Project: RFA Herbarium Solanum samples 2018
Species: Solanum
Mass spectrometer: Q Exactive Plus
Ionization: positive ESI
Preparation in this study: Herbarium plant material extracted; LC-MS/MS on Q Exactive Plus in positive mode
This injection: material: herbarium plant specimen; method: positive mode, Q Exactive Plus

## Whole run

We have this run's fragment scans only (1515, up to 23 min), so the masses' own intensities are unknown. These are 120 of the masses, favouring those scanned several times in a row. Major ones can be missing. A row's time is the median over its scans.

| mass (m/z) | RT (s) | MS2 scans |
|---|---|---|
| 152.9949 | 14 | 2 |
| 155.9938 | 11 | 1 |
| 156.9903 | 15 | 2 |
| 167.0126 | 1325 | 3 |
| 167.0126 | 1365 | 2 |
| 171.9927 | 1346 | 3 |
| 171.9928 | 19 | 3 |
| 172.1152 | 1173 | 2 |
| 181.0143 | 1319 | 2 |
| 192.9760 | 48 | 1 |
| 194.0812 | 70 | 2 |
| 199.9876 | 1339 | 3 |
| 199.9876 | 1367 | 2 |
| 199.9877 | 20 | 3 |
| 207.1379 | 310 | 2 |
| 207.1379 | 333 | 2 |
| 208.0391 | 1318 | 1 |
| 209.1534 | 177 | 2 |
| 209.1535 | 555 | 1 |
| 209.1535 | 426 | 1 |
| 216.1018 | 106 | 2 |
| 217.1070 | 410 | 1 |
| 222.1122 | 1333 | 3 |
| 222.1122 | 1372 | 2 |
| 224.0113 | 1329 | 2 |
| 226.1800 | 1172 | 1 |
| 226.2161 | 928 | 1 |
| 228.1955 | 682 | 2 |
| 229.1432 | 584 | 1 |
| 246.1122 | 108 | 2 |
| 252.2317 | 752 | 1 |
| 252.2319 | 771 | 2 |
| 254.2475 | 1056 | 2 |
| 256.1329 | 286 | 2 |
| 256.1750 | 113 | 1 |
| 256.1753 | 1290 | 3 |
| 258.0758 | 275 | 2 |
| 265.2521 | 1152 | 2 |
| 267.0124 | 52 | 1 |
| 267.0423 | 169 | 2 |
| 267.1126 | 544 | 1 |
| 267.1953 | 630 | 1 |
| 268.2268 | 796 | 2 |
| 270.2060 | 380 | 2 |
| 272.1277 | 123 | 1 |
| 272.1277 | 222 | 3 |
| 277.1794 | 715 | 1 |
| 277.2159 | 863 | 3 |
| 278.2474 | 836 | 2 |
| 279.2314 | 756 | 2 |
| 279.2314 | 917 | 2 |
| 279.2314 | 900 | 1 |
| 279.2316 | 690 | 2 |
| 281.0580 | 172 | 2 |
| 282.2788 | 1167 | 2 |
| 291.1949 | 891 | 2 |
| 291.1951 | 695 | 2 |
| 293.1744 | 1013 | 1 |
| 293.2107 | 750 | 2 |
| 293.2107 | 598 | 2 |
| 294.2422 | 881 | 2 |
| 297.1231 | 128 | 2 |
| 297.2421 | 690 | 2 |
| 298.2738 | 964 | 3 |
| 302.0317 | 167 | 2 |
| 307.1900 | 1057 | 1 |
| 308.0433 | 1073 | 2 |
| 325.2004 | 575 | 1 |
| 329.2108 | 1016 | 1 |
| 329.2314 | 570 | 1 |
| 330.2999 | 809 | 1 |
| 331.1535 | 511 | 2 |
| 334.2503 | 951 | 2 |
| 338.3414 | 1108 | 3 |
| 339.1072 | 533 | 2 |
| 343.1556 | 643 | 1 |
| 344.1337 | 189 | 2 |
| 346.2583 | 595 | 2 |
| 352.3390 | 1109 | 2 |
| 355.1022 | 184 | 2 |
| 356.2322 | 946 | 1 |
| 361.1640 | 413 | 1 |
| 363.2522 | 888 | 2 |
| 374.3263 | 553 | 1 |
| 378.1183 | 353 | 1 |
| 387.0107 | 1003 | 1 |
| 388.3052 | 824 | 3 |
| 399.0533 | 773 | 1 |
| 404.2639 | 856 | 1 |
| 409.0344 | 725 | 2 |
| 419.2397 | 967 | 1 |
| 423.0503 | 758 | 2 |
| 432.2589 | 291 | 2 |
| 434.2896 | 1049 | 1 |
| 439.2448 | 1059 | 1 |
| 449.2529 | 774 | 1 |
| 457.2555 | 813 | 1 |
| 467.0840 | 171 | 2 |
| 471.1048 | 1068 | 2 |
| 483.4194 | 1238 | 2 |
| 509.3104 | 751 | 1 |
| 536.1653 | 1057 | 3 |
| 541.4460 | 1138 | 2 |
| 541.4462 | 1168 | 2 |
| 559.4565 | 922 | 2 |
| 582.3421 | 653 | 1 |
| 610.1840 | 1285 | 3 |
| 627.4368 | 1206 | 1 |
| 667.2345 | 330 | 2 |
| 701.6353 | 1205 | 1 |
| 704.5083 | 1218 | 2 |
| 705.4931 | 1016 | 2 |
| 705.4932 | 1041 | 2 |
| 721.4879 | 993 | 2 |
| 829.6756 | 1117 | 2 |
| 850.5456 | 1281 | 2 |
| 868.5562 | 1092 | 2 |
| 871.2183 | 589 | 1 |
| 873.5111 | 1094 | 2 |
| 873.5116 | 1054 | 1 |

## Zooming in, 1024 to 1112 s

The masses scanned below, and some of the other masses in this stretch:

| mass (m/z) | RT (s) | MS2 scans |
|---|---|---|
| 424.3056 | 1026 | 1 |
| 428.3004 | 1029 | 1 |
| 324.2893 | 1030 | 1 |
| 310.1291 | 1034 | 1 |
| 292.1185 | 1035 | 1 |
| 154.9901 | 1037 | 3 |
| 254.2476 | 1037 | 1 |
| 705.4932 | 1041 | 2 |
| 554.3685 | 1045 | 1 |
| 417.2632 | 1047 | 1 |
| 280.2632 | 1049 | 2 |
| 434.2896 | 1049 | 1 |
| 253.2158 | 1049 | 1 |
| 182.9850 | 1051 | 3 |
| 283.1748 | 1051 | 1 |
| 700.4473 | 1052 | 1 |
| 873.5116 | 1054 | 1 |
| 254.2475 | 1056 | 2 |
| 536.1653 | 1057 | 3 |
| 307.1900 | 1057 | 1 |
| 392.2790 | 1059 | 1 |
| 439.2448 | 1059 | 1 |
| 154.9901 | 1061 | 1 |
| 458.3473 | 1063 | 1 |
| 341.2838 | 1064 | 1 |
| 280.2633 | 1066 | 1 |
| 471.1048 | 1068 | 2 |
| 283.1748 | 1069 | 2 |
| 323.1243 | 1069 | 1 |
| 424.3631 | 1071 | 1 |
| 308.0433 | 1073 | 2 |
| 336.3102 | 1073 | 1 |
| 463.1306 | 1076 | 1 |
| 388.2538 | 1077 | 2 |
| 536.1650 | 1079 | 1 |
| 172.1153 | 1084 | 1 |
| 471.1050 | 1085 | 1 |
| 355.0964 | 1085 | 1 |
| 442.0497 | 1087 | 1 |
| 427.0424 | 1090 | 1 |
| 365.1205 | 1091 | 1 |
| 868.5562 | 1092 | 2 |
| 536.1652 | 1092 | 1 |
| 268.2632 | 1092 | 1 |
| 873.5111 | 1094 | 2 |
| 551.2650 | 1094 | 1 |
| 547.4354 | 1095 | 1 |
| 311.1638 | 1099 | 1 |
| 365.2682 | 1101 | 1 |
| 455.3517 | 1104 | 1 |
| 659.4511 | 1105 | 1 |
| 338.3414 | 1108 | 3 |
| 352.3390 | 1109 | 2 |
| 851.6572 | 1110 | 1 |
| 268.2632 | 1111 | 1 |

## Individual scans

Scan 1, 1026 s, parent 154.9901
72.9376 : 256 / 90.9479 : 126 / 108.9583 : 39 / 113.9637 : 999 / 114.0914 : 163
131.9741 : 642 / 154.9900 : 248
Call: Likely inorganic or metal-containing ion. Confidence 0.80.

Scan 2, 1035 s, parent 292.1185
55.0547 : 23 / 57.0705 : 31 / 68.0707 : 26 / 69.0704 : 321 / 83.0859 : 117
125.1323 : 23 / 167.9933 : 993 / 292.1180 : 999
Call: C16H22NS2+; most likely C16H21NS2 as [M+H]+. No structure assigned. Confidence 0.91. Likely class: Benzothiazoles.
Peak formulas, by exact mass:
- 292.1180 precursor
- 167.9933 C7H6NS2+
- 83.0859 C6H11+
- 69.0704 C5H9+

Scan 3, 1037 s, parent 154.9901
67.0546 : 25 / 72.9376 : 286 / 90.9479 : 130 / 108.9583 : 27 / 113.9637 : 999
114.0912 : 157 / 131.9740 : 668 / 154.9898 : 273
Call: Likely inorganic or metal-containing ion. Confidence 0.80.

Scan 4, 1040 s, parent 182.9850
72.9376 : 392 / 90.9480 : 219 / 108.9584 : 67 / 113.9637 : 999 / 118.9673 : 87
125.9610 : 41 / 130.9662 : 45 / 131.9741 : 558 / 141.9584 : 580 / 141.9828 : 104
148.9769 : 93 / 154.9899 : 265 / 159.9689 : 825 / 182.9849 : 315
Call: Likely inorganic or metal-containing ion. Confidence 0.80.

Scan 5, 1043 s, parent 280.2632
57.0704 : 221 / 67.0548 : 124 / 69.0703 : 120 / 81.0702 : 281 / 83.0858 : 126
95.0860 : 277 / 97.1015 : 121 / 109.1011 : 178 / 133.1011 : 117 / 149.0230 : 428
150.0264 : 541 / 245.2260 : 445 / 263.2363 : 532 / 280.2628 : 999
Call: Ion formula C18H34NO+; adduct and structure open. Confidence 0.97.
Peak formulas, by exact mass:
- 280.2628 precursor
- 263.2363 C18H31O+ (NH3 lost)
- 245.2260 C18H29+ (H2O + NH3 lost)
- 133.1011 C10H13+
- 109.1011 C8H13+
- 97.1015 C7H13+
- 95.0860 C7H11+
- 83.0858 C6H11+
- 81.0702 C6H9+
- 69.0703 C5H9+
- 67.0548 C5H7+
- 57.0704 C4H9+

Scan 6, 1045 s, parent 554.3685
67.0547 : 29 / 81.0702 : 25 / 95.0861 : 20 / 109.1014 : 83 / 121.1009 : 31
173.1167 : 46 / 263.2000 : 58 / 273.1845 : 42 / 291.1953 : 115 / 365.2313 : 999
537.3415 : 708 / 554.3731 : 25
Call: Best ion formula, uncertain: C30H52NO8+. Confidence 0.60.
Peak formulas, by exact mass:
- 554.3731 precursor
- 537.3415 C30H49O8+ (NH3 lost)
- 365.2313 C21H33O5+
- 291.1953 C18H27O3+
- 273.1845 C18H25O2+
- 263.2000 C17H27O2+
- 173.1167 C9H17O3+
- 109.1014 C8H13+

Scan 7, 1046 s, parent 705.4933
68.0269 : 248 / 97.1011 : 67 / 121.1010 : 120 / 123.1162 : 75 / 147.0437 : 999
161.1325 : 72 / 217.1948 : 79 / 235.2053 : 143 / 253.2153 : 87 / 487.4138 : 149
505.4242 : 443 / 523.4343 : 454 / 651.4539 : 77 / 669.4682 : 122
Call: C41H69O9+; most likely C41H68O9 as [M+H]+. No structure assigned. Confidence 0.75.
Peak formulas, by exact mass:
- 523.4343 C32H59O5+
- 505.4242 C32H57O4+
- 487.4138 C32H55O3+
- 253.2153 C16H29O2+
- 235.2053 C16H27O+
- 217.1948 C16H25+
- 161.1325 C12H17+
- 147.0437 C9H7O2+
- 123.1162 C9H15+
- 121.1010 C9H13+
- 97.1011 C7H13+

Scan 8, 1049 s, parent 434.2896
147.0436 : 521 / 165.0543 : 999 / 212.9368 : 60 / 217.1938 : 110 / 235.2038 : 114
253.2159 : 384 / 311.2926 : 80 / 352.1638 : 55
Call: C25H40NO5+; most likely C25H36O5 as [M+NH4]+. No structure assigned. Confidence 0.97.
Peak formulas, by exact mass:
- 253.2159 C16H29O2+
- 165.0543 C9H9O3+
- 147.0436 C9H7O2+

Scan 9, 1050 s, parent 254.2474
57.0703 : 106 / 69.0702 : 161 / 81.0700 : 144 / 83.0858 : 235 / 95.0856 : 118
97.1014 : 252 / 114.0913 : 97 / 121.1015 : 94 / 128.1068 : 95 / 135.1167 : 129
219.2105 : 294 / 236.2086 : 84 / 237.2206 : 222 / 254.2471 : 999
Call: C16H32NO+; most likely C16H31NO as [M+H]+. No structure assigned. Confidence 0.77.
Peak formulas, by exact mass:
- 254.2471 precursor
- 237.2206 C16H29O+ (NH3 lost)
- 219.2105 C16H27+ (H2O + NH3 lost)
- 135.1167 C10H15+
- 128.1068 C7H14NO+
- 121.1015 C9H13+
- 114.0913 C6H12NO+
- 97.1014 C7H13+
- 95.0856 C7H11+
- 83.0858 C6H11+
- 81.0700 C6H9+
- 69.0702 C5H9+
- 57.0703 C4H9+

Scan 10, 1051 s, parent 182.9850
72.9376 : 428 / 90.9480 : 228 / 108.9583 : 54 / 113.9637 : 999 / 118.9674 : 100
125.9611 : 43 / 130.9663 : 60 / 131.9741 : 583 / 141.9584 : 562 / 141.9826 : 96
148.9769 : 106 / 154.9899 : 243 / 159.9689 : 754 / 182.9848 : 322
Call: Likely inorganic or metal-containing ion. Confidence 0.80.

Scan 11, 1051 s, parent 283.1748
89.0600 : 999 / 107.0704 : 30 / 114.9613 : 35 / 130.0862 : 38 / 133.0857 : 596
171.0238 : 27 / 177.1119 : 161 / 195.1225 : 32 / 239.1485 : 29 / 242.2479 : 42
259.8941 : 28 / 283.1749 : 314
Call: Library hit: Hexaethylene glycol; C12H26O7; [M+H]+; OCCOCCOCCOCCOCCOCCO.
Peak formulas, by exact mass:
- 283.1749 precursor
- 239.1485 C10H23O6+ (C2H4O lost)
- 195.1225 C8H19O5+ (piece *OCCOCCOCCOCCO)
- 177.1119 C8H17O4+ (piece *CCOCCOCCOCCO)
- 133.0857 C6H13O3+ (piece *CCOCCOCCO)
- 89.0600 C4H9O2+ (piece *CCOCCO)

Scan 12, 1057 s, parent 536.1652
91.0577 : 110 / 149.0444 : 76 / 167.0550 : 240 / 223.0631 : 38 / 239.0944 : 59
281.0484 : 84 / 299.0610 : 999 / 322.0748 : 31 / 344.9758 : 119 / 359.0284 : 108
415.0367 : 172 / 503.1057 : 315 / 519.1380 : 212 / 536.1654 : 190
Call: Likely siloxane background ion. Confidence 0.95.

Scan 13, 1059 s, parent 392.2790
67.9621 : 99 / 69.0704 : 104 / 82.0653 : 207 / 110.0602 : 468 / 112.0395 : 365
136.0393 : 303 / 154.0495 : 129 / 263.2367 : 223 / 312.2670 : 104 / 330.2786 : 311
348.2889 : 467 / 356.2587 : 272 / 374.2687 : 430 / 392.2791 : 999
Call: Ion formula C23H38NO4+; adduct and structure open. Confidence 0.96.
Peak formulas, by exact mass:
- 392.2791 precursor
- 374.2687 C23H36NO3+ (H2O lost)
- 356.2587 C23H34NO2+ (2 H2O lost)
- 348.2889 C22H38NO2+ (CO2 lost)
- 330.2786 C22H36NO+ (CH2O3 lost)
- 263.2367 C18H31O+
- 154.0495 C7H8NO3+
- 136.0393 C7H6NO2+
- 112.0395 C5H6NO2+
- 110.0602 C6H8NO+
- 82.0653 C5H8N+
- 69.0704 C5H9+

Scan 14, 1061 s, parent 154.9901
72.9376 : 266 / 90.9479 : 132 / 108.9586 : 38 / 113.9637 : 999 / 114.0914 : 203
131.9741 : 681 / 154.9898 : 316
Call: Likely inorganic or metal-containing ion. Confidence 0.80.

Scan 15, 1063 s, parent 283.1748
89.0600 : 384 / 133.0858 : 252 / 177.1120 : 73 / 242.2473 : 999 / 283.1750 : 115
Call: [M+H]+ of C12H26O7, probably Hexaethylene glycol, OCCOCCOCCOCCOCCOCCO. Some main peaks are unassigned, so the spectrum may be mixed.

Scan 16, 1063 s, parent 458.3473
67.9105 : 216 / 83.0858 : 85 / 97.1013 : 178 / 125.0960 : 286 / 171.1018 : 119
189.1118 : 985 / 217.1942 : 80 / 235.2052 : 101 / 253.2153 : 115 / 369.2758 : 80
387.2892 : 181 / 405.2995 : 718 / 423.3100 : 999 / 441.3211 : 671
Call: C25H48NO6+; most likely C25H44O6 as [M+NH4]+. No structure assigned. Confidence 0.98.
Peak formulas, by exact mass:
- 441.3211 C25H45O6+ (NH3 lost)
- 423.3100 C25H43O5+ (H2O + NH3 lost)
- 405.2995 C25H41O4+ (2 H2O + NH3 lost)
- 387.2892 C25H39O3+
- 253.2153 C16H29O2+
- 235.2052 C16H27O+
- 217.1942 C16H25+
- 189.1118 C9H17O4+
- 171.1018 C9H15O3+
- 125.0960 C8H13O+
- 97.1013 C7H13+
- 83.0858 C6H11+

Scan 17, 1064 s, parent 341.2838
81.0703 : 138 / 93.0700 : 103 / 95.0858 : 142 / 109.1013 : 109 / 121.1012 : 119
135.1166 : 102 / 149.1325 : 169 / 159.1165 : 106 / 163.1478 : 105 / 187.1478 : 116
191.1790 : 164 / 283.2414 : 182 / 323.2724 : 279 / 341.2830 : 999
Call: Ion formula C24H37O+; adduct and structure open. Confidence 0.99.
Peak formulas, by exact mass:
- 341.2830 precursor
- 323.2724 C24H35+ (H2O lost)
- 283.2414 C21H31+ (C3H6O lost)
- 191.1790 C14H23+
- 187.1478 C14H19+
- 163.1478 C12H19+
- 159.1165 C12H15+
- 149.1325 C11H17+
- 135.1166 C10H15+
- 121.1012 C9H13+
- 109.1013 C8H13+
- 95.0858 C7H11+
- 93.0700 C7H9+
- 81.0703 C6H9+

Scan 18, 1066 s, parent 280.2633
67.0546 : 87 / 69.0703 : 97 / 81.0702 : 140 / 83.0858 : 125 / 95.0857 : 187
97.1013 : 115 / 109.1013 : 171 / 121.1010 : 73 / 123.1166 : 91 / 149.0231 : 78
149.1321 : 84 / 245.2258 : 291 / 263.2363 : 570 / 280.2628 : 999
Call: C18H34NO+; most likely C18H33NO as [M+H]+. No structure assigned. Confidence 0.85.
Peak formulas, by exact mass:
- 280.2628 precursor
- 263.2363 C18H31O+ (NH3 lost)
- 245.2258 C18H29+ (H2O + NH3 lost)
- 149.1321 C11H17+
- 123.1166 C9H15+
- 121.1010 C9H13+
- 109.1013 C8H13+
- 97.1013 C7H13+
- 95.0857 C7H11+
- 83.0858 C6H11+
- 81.0702 C6H9+
- 69.0703 C5H9+
- 67.0546 C5H7+

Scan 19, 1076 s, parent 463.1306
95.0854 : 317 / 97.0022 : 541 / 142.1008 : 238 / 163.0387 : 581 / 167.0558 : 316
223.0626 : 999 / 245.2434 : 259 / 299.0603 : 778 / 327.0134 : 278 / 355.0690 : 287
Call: Likely siloxane background ion. Confidence 0.82.

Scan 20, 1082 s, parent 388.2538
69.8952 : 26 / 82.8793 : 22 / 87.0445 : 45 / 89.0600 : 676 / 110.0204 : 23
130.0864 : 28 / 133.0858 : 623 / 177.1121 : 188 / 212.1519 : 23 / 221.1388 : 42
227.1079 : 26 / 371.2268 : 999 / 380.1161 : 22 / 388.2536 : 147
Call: C16H34O9, seen as [M+NH4]+; assigned to Octaethylene glycol, OCCOCCOCCOCCOCCOCCOCCOCCO. Confidence 0.92.
Peak formulas, by exact mass:
- 388.2536 precursor
- 371.2268 C16H35O9+ (NH3 lost)
- 177.1121 C8H17O4+ (piece *CCOCCOCCOCCO)
- 133.0858 C6H13O3+ (piece *CCOCCOCCO)
- 89.0600 C4H9O2+ (piece *CCOCCO)
- 87.0445 C4H7O2+
Ranked candidates for C16H34O9 [M+NH4]+:
- Octaethylene glycol, OCCOCCOCCOCCOCCOCCOCCOCCO, p=0.92
- none of these, p=0.08

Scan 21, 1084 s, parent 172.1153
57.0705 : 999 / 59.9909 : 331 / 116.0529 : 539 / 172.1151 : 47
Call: C9H18NS+; most likely C9H17NS as [M+H]+. No structure assigned. Confidence 0.96.
Peak formulas, by exact mass:
- 172.1151 precursor
- 116.0529 C5H10NS+ (C4H8 lost)
- 59.9909 CH2NS+
- 57.0705 C4H9+
Ranked candidates for C9H17NS [M+H]+:
- 1-isothiocyanato-2,4,4-trimethylpentane, CC(CN=C=S)CC(C)(C)C, p=0.14
- CC(C)CCCCCN=C=S (in silico), p=0.07
- 1-isothiocyanatooctane, CCCCCCCCN=C=S, p=0.05
- none of these, p=0.74

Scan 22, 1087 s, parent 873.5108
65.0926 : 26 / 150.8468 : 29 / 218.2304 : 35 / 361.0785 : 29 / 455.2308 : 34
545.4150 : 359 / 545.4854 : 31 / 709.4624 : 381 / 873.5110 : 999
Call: Ion formula C50H74NaO11+; adduct and structure open. Another ion of the same compound would help confirm this.

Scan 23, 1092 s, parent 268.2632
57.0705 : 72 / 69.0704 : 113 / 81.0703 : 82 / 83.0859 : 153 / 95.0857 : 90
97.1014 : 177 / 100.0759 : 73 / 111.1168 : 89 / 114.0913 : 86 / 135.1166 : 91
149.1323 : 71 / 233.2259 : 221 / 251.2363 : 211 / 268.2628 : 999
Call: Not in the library, but it fragments like FA 18:1 amide offset by -14.0157 = -CH2. Formula C17H33NO, [M+H]+. Reads as one CH2 fewer (demethylated form or lower homolog).
Peak formulas, by exact mass:
- 268.2628 precursor
- 251.2363 C17H31O+ (NH3 lost)
- 233.2259 C17H29+ (H2O + NH3 lost)
- 135.1166 C10H15+
- 114.0913 C6H12NO+
- 111.1168 C8H15+
- 100.0759 C5H10NO+
- 97.1014 C7H13+
- 95.0857 C7H11+
- 83.0859 C6H11+
- 81.0703 C6H9+
- 69.0704 C5H9+
- 57.0705 C4H9+

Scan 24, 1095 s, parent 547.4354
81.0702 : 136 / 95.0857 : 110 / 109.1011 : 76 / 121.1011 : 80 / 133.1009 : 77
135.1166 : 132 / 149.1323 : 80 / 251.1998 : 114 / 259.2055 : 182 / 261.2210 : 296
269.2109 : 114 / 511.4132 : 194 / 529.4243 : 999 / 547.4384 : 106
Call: Ion formula C34H59O5+; adduct and structure open. Confidence 0.98.
Peak formulas, by exact mass:
- 547.4384 precursor
- 529.4243 C34H57O4+ (H2O lost)
- 511.4132 C34H55O3+ (2 H2O lost)
- 269.2109 C16H29O3+
- 261.2210 C18H29O+
- 259.2055 C18H27O+
- 251.1998 C16H27O2+
- 149.1323 C11H17+
- 135.1166 C10H15+
- 133.1009 C10H13+
- 121.1011 C9H13+
- 109.1011 C8H13+
- 95.0857 C7H11+
- 81.0702 C6H9+

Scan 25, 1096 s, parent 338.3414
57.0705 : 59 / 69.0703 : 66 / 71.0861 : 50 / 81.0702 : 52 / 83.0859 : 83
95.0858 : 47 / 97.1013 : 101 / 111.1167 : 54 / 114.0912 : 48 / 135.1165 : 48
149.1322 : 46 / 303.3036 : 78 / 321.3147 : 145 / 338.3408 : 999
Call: [M+H]+ of FA 22:1 amide, C22H43NO; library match, given at the level the spectrum supports. The chain is known only by its carbons and double bonds.
Peak formulas, by exact mass:
- 338.3408 precursor
- 321.3147 C22H41O+ (NH3 lost)
- 303.3036 C22H39+ (H2O + NH3 lost)
- 149.1322 C11H17+
- 135.1165 C10H15+
- 114.0912 C6H12NO+
- 111.1167 C8H15+
- 97.1013 C7H13+
- 95.0858 C7H11+
- 83.0859 C6H11+
- 81.0702 C6H9+
- 71.0861 C5H11+
- 69.0703 C5H9+
- 57.0705 C4H9+

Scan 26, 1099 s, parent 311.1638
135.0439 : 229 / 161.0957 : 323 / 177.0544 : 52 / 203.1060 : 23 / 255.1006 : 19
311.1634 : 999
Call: [M+H]+, C20H22O3, COc1ccc(C(=O)CC(=O)c2ccc(C(C)(C)C)cc2)cc1, Avobenzone [level 2].
Peak formulas, by exact mass:
- 311.1634 precursor
- 255.1006 C16H15O3+ (piece *c1ccc(C(=O)CC(=O)c2ccc(OC)cc2)cc1)
- 203.1060 C13H15O2+ (piece *C(=O)CC(=O)c1ccc(C(C)(C)C)cc1)
- 177.0544 C10H9O3+ (piece *C(=O)CC(=O)c1ccc(OC)cc1)
- 161.0957 C11H13O+ (piece *C(=O)c1ccc(C(C)(C)C)cc1)
- 135.0439 C8H7O2+ methylenedioxybenzyl or methoxybenzoyl

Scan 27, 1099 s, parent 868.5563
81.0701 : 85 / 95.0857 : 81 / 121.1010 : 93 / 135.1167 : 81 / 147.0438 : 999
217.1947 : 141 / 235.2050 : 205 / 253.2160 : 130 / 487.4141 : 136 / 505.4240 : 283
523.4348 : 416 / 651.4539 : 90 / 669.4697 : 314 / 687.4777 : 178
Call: C50H78NO11+; most likely C50H74O11 as [M+NH4]+. No structure assigned. Confidence 0.95.
Peak formulas, by exact mass:
- 687.4777 C48H63O3+
- 523.4348 C32H59O5+
- 505.4240 C32H57O4+
- 487.4141 C32H55O3+
- 253.2160 C16H29O2+
- 235.2050 C16H27O+
- 217.1947 C16H25+
- 147.0438 C9H7O2+
- 135.1167 C10H15+
- 121.1010 C9H13+
- 95.0857 C7H11+
- 81.0701 C6H9+

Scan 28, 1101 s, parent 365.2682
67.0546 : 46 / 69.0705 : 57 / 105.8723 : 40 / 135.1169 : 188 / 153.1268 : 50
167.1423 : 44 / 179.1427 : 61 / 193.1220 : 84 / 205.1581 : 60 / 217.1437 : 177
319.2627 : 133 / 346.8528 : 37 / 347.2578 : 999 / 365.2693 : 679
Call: C22H37O4+; most likely C22H36O4 as [M+H]+. No structure assigned. Confidence 0.95.
Peak formulas, by exact mass:
- 365.2693 precursor
- 347.2578 C22H35O3+ (H2O lost)
- 319.2627 C21H35O2+ (CH2O2 lost)
- 217.1437 C11H21O4+
- 205.1581 C14H21O+
- 193.1220 C12H17O2+
- 179.1427 C12H19O+
- 167.1423 C11H19O+
- 153.1268 C10H17O+
- 135.1169 C10H15+
- 69.0705 C5H9+
- 67.0546 C5H7+
Ranked candidates for C22H36O4 [M+H]+:
- CCCCCc1oc(C(=O)CCCCCCCCCC(=O)O)c(C)c1C (in silico), p=0.19
- none of these, p=0.81

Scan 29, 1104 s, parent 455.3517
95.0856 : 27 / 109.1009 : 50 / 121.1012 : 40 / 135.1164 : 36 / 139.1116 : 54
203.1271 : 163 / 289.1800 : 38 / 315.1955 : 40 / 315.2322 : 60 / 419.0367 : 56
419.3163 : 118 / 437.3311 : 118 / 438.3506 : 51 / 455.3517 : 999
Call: C30H47O3+; most likely C30H46O3 as [M+H]+. No structure assigned.

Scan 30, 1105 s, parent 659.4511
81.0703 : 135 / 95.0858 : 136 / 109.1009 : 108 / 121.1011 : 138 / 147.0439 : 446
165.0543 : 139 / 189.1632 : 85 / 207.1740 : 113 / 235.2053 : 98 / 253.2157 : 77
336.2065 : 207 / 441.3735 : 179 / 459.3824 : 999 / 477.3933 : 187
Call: Best ion formula, uncertain: C39H63O8+. Confidence 0.57.
Peak formulas, by exact mass:
- 477.3933 C30H53O4+
- 459.3824 C30H51O3+
- 441.3735 C30H49O2+
- 253.2157 C16H29O2+
- 235.2053 C16H27O+
- 207.1740 C14H23O+
- 189.1632 C14H21+
- 165.0543 C9H9O3+
- 147.0439 C9H7O2+
- 121.1011 C9H13+
- 109.1009 C8H13+
- 95.0858 C7H11+
- 81.0703 C6H9+

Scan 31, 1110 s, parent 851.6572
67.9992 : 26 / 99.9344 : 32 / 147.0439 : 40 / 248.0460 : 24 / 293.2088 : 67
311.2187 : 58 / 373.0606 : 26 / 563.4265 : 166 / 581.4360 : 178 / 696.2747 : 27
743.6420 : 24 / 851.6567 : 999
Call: Best ion formula, uncertain: C48H92NaO10+. Another ion of the same compound would help confirm this.

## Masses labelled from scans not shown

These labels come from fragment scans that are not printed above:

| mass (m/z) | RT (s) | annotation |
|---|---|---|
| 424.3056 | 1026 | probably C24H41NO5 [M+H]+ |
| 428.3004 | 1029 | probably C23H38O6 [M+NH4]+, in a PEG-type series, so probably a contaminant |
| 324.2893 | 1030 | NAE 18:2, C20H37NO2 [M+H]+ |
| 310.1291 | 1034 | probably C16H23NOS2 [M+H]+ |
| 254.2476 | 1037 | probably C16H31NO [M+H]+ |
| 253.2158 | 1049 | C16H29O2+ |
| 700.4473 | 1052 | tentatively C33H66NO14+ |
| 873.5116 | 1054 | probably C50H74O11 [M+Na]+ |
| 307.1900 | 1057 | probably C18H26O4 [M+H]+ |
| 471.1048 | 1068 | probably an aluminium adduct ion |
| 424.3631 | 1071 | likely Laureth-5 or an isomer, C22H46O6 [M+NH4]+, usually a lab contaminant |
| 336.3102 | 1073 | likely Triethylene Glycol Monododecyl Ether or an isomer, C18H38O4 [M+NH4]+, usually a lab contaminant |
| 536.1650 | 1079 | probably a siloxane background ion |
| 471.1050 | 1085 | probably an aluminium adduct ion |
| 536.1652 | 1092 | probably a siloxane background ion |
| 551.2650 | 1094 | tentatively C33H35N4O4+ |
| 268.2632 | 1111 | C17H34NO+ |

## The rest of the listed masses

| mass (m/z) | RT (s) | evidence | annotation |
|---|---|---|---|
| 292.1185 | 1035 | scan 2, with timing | probably [M+H-H2O]+ of the molecule that gives 310.1291 (C16H23NOS2) |
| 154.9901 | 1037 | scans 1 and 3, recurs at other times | probably an inorganic or metal-containing ion (perhaps background, or a peak's tail) |
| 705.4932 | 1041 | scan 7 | probably C41H68O9 [M+H]+ |
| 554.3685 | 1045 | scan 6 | tentatively C30H52NO8+ |
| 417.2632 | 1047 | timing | probably [M+H]+ of the molecule that gives 434.2896 (C25H36O5) |
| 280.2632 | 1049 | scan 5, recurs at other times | C18H34NO+ (perhaps background, or a peak's tail) |
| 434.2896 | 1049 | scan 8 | probably C25H36O5 [M+NH4]+ |
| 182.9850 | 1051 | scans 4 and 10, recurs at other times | probably an inorganic or metal-containing ion (perhaps background, or a peak's tail) |
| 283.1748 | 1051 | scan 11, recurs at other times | putatively Hexaethylene glycol, C12H26O7 [M+H]+, usually a lab contaminant (perhaps background, or a peak's tail) |
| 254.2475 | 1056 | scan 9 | probably C16H31NO [M+H]+ |
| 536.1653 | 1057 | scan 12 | probably a siloxane background ion |
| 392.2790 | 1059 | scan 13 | C23H38NO4+ |
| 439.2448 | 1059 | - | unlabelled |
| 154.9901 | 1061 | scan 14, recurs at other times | probably an inorganic or metal-containing ion (perhaps background, or a peak's tail) |
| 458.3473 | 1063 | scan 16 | probably C25H44O6 [M+NH4]+ |
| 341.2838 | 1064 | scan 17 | C24H37O+ |
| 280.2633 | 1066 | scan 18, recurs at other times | probably C18H33NO [M+H]+ (perhaps background, or a peak's tail) |
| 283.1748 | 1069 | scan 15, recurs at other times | likely Hexaethylene glycol, C12H26O7 [M+H]+ (the spectrum may be mixed), usually a lab contaminant (perhaps background, or a peak's tail) |
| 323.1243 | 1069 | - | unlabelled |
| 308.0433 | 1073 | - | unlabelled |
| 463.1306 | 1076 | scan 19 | probably a siloxane background ion |
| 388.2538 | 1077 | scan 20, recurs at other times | Octaethylene glycol, C16H34O9 [M+NH4]+, usually a lab contaminant (perhaps background, or a peak's tail) |
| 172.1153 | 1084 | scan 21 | probably C9H17NS [M+H]+ |
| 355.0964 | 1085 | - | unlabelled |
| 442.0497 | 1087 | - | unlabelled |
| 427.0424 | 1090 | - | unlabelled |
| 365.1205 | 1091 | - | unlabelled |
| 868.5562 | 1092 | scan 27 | probably C50H74O11 [M+NH4]+ |
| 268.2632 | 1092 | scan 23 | probably C17H33NO [M+H]+ |
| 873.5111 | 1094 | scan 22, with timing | probably [M+Na]+ of the molecule that gives 868.5562 (C50H74O11) |
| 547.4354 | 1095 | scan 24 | C34H59O5+ |
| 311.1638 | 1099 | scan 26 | putatively Avobenzone, C20H22O3 [M+H]+ |
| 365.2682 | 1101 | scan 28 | probably C22H36O4 [M+H]+ |
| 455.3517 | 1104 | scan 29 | probably C30H46O3 [M+H]+ |
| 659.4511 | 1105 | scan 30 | tentatively C39H63O8+ |
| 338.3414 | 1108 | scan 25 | putatively FA 22:1 amide, C22H43NO [M+H]+, usually a lab contaminant |
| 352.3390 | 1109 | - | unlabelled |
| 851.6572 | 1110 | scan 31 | tentatively C48H92NaO10+ |

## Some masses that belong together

- At 1034 s, 2 masses probably come from one molecule, C16H23NOS2: 310.1291 [M+H]+ and 292.1185 [M+H-H2O]+.
- At 1049 s, 2 masses probably come from one molecule, C25H36O5: 434.2896 [M+NH4]+ and 417.2632 [M+H]+.
- At 1092 s, 2 masses probably come from one molecule, C50H74O11: 868.5562 [M+NH4]+ and 873.5111 [M+Na]+.